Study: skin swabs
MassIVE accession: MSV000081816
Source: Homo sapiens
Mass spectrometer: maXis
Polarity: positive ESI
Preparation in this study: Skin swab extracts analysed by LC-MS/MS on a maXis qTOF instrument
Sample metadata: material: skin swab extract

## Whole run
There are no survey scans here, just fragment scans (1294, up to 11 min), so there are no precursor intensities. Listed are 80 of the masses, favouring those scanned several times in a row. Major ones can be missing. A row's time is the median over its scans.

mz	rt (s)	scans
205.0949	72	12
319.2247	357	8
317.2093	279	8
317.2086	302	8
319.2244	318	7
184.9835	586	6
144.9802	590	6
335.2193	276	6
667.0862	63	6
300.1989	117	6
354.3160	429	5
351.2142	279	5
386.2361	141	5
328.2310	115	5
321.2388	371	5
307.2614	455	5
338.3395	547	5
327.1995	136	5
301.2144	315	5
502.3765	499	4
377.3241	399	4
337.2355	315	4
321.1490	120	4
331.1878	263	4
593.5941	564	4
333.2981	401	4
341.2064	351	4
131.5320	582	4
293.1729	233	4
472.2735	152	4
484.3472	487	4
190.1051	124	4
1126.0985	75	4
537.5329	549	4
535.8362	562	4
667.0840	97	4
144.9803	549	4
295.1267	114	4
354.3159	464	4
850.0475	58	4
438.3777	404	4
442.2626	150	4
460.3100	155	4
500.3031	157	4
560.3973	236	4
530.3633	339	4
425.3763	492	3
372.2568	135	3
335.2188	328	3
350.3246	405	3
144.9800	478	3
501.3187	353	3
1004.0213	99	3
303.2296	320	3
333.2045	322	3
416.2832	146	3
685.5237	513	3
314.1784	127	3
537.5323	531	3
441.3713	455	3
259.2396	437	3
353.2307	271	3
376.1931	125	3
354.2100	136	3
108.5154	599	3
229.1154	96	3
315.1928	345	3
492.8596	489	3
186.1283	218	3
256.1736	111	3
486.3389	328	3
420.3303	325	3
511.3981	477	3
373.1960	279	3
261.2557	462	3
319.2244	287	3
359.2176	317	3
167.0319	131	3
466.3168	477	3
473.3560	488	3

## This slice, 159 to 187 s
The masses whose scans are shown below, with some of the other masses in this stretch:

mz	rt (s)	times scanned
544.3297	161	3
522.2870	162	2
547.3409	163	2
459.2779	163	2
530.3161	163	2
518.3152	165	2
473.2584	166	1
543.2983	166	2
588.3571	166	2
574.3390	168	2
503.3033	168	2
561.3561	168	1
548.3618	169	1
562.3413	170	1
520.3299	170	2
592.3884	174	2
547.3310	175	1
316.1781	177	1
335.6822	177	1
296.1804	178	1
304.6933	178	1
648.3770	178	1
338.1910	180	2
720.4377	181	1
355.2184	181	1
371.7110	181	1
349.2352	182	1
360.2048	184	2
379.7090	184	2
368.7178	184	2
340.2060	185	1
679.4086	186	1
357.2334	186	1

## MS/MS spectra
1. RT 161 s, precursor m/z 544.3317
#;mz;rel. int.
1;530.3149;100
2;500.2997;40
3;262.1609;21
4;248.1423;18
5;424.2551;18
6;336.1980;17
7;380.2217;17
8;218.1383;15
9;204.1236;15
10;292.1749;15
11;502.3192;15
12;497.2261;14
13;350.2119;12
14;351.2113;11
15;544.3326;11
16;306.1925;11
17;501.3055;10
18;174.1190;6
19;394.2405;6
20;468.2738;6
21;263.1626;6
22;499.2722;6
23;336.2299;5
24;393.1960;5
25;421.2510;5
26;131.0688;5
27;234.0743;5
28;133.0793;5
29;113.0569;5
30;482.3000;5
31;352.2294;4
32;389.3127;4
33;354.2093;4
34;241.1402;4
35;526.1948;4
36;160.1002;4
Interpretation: Best ion formula, uncertain: C24H50NO12+. This ion alone may not settle the call.
Assigned peaks:
544.3326: C24H50NO12+ (precursor)
530.3149: C23H48NO12+ loss of CH2
502.3192: C22H48NO11+ loss of C2H2O
499.2722: C22H43O12+ loss of C2H7N
482.3000: C22H44NO10+ loss of C2H6O2
424.2551: C19H38NO9+ loss of C5H12O3
394.2405: C18H36NO8+ loss of C6H14O4
354.2093: C15H32NO8+ loss of C9H18O4
352.2294: C16H34NO7+ loss of C8H16O5
336.1980: C15H30NO7+
306.1925: C14H28NO6+
292.1749: C13H26NO6+
262.1609: C19H20N+
248.1423: C18H18N+
234.0743: C12H12NO4+
218.1383: C10H20NO4+
204.1236: C9H18NO4+
131.0688: C6H11O3+

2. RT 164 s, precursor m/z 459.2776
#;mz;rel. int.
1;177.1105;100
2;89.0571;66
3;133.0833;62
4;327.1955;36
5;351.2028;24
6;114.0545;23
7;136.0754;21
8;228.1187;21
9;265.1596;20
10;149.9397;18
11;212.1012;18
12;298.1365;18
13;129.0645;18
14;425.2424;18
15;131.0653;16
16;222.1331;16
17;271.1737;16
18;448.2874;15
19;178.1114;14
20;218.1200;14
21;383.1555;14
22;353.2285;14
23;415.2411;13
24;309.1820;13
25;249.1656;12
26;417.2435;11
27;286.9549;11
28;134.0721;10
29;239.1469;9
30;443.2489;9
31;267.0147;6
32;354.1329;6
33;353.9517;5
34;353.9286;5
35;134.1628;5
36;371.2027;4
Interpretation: Tentatively decaethylene glycol, OCCOCCOCCOCCOCCOCCOCCOCCOCCOCCO (C20H42O11, [M+H]+). Some main peaks are unassigned, so the spectrum may be mixed.

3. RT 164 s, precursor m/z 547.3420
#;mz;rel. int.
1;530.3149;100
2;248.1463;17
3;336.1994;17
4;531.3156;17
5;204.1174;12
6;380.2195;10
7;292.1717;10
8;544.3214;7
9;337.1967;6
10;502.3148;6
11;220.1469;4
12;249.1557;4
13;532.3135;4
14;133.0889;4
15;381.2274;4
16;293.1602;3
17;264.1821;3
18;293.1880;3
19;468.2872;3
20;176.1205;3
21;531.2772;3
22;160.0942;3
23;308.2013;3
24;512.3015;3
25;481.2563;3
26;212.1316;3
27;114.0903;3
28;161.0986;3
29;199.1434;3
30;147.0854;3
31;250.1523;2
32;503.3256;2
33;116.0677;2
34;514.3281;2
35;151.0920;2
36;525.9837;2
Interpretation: Neutral losses: NH3 to 530.3149. Formula candidates: C27H51N2O7S+ 0.66. Top candidate: [M+NH4]+ of C27H47NO7S. Assuming C27H51N2O7S+: assigned product ions: 530.3149 C27H48NO7S+, 502.3148 C26H48NO6S+, 336.1994 C15H30NO7+. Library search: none.

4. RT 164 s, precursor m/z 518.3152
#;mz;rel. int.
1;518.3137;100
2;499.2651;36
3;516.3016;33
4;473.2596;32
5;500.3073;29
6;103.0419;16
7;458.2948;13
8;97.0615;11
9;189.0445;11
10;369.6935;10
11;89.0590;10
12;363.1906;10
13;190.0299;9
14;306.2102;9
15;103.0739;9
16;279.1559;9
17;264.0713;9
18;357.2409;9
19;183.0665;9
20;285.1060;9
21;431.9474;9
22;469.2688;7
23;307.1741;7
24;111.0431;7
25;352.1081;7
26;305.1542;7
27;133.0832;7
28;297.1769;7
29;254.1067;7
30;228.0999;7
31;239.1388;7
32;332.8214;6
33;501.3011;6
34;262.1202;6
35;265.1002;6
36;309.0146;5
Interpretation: Neutral losses: H2O to 500.3073, C2H7N to 473.2596, C2H4O2 to 458.2948. Low-mass fragments fit 89.0590 C4H9O2+. Often a marker: 89.0590 (polyethylene glycol unit); isomers are possible. Formula: undetermined. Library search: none.

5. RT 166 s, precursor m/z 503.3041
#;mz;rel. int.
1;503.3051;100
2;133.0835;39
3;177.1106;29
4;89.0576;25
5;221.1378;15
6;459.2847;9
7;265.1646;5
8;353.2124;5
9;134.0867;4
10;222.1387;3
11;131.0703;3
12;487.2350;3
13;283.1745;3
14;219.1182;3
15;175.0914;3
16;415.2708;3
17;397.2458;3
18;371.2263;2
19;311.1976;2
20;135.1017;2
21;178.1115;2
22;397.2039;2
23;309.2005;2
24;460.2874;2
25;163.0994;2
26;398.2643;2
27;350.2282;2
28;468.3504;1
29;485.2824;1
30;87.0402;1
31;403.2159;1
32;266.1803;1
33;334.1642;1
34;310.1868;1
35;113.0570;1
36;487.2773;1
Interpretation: undecaethylene glycol, OCCOCCOCCOCCOCCOCCOCCOCCOCCOCCOCCO; C22H46O12, [M+H]+. No standard was run.

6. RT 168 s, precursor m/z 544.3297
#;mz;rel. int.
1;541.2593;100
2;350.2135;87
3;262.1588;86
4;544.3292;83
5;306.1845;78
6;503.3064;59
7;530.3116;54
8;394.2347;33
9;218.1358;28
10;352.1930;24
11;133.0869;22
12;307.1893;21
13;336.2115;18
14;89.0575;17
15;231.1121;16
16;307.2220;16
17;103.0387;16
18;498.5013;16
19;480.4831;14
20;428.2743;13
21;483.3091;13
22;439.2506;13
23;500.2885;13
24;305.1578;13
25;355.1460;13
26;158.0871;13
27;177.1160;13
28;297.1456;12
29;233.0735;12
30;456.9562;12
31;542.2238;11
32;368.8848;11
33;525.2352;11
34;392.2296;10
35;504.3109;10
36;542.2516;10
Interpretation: Best ion formula, uncertain: C24H50NO12+. This ion alone may not settle the call.
Assigned peaks:
544.3292: C24H50NO12+ (precursor)
530.3116: C23H48NO12+ loss of CH2
503.3064: C22H47O12+ loss of C2H3N
439.2506: C20H39O10+ loss of C4H11NO2
352.1930: C15H30NO8+ loss of C9H20O4
350.2135: C16H32NO7+ loss of C8H18O5
297.1456: C19H21O3+
262.1588: C19H20N+
133.0869: C6H13O3+
103.0387: C4H7O3+

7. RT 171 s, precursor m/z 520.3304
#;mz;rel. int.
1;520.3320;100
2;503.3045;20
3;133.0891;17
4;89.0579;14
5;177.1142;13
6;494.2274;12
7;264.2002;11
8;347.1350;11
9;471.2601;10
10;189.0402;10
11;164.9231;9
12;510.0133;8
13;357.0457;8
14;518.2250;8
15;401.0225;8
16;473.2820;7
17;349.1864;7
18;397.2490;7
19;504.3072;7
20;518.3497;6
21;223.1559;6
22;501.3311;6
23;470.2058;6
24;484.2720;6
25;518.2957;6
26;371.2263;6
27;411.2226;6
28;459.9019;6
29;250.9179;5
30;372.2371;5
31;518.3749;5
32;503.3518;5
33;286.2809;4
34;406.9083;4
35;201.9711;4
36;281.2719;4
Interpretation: Elutes with scan 5, and the two masses fit one molecule, C22H46O12, as [M+H]+ there and [M+NH4]+ here. The ion is then C22H50NO12+.

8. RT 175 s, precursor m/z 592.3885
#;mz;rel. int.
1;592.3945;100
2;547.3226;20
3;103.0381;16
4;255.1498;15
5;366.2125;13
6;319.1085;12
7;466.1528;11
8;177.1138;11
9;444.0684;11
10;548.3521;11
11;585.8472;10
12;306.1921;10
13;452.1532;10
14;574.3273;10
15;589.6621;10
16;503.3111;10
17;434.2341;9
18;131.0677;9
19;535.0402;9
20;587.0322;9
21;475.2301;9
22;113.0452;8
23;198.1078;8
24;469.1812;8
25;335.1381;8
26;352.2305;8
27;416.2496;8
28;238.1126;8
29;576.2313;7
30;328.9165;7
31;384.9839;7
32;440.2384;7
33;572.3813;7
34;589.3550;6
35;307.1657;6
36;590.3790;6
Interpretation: Best ion formula, uncertain: C26H58NO13+. This scan alone may not settle the call.

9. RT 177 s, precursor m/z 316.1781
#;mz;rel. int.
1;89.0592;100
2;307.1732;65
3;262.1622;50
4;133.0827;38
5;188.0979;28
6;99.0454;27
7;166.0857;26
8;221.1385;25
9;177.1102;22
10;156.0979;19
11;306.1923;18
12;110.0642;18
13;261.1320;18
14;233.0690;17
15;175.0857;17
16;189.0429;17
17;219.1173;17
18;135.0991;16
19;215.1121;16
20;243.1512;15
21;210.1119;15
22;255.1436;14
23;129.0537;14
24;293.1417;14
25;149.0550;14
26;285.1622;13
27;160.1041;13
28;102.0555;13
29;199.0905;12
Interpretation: Low-mass fragments fit 102.0555 C4H8NO2+, 89.0592 C4H9O2+. Often a marker: 89.0592 (polyethylene glycol unit); isomers are possible. Formula: undetermined. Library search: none.

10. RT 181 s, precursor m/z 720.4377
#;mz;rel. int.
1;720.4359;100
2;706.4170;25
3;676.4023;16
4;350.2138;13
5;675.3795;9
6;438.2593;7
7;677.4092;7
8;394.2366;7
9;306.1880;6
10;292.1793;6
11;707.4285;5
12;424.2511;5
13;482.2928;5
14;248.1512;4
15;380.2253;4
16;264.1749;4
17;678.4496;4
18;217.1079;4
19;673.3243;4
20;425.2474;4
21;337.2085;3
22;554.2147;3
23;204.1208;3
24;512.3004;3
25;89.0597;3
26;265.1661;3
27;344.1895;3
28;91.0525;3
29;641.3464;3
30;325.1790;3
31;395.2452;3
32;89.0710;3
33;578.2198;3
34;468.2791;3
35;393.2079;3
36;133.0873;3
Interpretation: Neutral losses: C2H7N to 675.3795. Low-mass fragments fit 89.0710 C3H9N2O+, 89.0597 C4H9O2+. Formula: undetermined. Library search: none.

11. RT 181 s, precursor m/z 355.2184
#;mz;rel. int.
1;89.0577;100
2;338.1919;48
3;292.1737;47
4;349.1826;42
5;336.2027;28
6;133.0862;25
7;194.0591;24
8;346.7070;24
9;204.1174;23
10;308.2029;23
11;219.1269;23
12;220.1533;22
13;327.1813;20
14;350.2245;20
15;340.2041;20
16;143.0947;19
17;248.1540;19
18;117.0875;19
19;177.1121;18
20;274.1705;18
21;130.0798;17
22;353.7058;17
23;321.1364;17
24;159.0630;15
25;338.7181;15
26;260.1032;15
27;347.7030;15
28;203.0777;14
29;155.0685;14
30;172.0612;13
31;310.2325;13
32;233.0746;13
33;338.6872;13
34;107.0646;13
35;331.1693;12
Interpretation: Neutral losses: NH3 to 338.1919. Low-mass fragments fit 89.0577 C4H9O2+. Often a marker: 89.0577 (polyethylene glycol unit); isomers are possible. Formula candidates: C13H31N4O7+ 0.09. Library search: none.

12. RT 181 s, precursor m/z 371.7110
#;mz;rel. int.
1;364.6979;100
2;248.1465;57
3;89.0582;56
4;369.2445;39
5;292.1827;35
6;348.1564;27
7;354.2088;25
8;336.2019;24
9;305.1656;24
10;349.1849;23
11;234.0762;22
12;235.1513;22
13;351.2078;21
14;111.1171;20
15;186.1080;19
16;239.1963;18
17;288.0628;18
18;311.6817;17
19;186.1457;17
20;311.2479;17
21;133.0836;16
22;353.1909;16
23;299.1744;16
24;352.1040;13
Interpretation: Low-mass fragments fit 111.1171 C8H15+, 89.0582 C4H9O2+. Often a marker: 89.0582 (polyethylene glycol unit); isomers are possible. Formula: undetermined. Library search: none.

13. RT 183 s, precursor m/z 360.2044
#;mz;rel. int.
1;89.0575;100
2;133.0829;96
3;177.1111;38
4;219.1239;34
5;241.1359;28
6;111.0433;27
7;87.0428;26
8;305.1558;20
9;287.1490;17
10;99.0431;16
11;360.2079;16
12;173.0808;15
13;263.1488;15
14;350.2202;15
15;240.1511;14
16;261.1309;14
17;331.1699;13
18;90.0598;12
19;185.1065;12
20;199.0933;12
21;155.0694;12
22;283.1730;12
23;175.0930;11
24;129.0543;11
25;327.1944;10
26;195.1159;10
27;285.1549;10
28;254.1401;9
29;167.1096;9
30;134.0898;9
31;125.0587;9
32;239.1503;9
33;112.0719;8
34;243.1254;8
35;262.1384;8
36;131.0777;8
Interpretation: Low-mass fragments fit 87.0428 C4H7O2+. Formula candidates: C16H31N3O4P+ 0.11. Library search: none.

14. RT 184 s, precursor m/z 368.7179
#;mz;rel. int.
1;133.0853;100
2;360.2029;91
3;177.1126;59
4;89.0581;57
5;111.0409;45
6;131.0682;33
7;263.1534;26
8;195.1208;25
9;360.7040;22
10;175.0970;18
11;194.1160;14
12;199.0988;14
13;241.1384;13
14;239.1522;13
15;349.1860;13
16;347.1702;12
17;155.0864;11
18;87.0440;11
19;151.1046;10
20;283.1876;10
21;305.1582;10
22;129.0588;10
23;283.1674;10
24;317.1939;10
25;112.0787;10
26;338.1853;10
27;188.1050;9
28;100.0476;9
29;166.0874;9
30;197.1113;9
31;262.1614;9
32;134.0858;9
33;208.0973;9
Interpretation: Low-mass fragments fit 89.0581 C4H9O2+, 87.0440 C4H7O2+. Often a marker: 89.0581 (polyethylene glycol unit); isomers are possible. Formula: undetermined. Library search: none.

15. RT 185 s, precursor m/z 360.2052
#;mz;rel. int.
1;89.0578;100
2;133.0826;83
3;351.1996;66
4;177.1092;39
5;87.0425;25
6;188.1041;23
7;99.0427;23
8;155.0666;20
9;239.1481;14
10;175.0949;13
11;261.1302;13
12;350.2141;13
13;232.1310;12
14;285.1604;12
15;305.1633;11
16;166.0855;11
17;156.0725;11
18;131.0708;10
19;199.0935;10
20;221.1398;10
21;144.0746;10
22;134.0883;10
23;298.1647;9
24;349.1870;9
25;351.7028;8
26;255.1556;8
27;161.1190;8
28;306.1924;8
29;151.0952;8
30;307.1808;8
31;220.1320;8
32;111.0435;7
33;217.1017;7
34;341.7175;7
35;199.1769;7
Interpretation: Low-mass fragments fit 144.0746 C5H10N3O2+, 89.0578 C4H9O2+, 87.0425 C4H7O2+. Often a marker: 89.0578 (polyethylene glycol unit); isomers are possible. Formula: undetermined. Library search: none.

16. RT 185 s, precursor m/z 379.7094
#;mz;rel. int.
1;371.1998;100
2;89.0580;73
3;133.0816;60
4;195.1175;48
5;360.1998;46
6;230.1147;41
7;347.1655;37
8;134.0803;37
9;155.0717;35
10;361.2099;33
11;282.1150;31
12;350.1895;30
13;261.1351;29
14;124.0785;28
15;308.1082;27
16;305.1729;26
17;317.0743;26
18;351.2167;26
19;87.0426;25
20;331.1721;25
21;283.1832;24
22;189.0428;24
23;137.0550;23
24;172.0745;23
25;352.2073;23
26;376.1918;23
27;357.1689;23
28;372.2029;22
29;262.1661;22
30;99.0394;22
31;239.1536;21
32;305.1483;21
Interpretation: Low-mass fragments fit 134.0803 C5H12NO3+, 89.0580 C4H9O2+, 87.0426 C4H7O2+. Often a marker: 89.0580 (polyethylene glycol unit); isomers are possible. Formula: undetermined. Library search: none.

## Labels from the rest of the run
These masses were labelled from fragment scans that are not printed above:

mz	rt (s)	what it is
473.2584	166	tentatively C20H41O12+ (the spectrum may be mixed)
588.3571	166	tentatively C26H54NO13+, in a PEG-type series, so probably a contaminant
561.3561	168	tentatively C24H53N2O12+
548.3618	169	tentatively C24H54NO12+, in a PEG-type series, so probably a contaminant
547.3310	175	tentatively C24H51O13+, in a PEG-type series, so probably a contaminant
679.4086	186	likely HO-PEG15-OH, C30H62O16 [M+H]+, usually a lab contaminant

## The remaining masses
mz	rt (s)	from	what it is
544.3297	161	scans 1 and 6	tentatively C24H50NO12+, in a PEG-type series, so probably a contaminant
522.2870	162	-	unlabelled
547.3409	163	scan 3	unlabelled
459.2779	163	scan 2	tentatively decaethylene glycol, C20H42O11 [M+H]+ (the spectrum may be mixed), usually a lab contaminant
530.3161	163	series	probably an ethoxylated polymer, in a series 44.026 Da apart in neutral mass
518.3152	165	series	probably an ethoxylated polymer, in a series 44.026 Da apart in neutral mass
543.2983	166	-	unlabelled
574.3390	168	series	probably an ethoxylated polymer, in a series 44.026 Da apart in neutral mass
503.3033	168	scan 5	likely undecaethylene glycol, C22H46O12 [M+H]+, usually a lab contaminant
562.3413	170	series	probably an ethoxylated polymer, in a series 44.026 Da apart in neutral mass
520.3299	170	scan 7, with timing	probably [M+NH4]+ of the molecule that gives 503.3033 (likely undecaethylene glycol), usually a lab contaminant
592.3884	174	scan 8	tentatively C26H58NO13+, in a PEG-type series, so probably a contaminant
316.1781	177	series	probably an ethoxylated polymer, in a series 44.026 Da apart in neutral mass
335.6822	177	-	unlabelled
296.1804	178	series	probably an ethoxylated polymer, in a series 44.026 Da apart in neutral mass
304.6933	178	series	probably an ethoxylated polymer, in a series 44.026 Da apart in neutral mass
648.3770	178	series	probably an ethoxylated polymer, in a series 44.026 Da apart in neutral mass
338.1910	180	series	probably an ethoxylated polymer, in a series 44.026 Da apart in neutral mass
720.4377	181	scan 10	unlabelled
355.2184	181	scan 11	unlabelled
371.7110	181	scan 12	unlabelled
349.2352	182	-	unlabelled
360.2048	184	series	probably an ethoxylated polymer, in a series 44.026 Da apart in neutral mass
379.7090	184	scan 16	unlabelled
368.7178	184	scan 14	unlabelled
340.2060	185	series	probably an ethoxylated polymer, in a series 44.026 Da apart in neutral mass
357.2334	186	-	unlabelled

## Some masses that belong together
- At 168 s, 2 masses probably come from one molecule, likely undecaethylene glycol (C22H46O12), usually a lab contaminant: 503.3033 [M+H]+ and 520.3299 [M+NH4]+.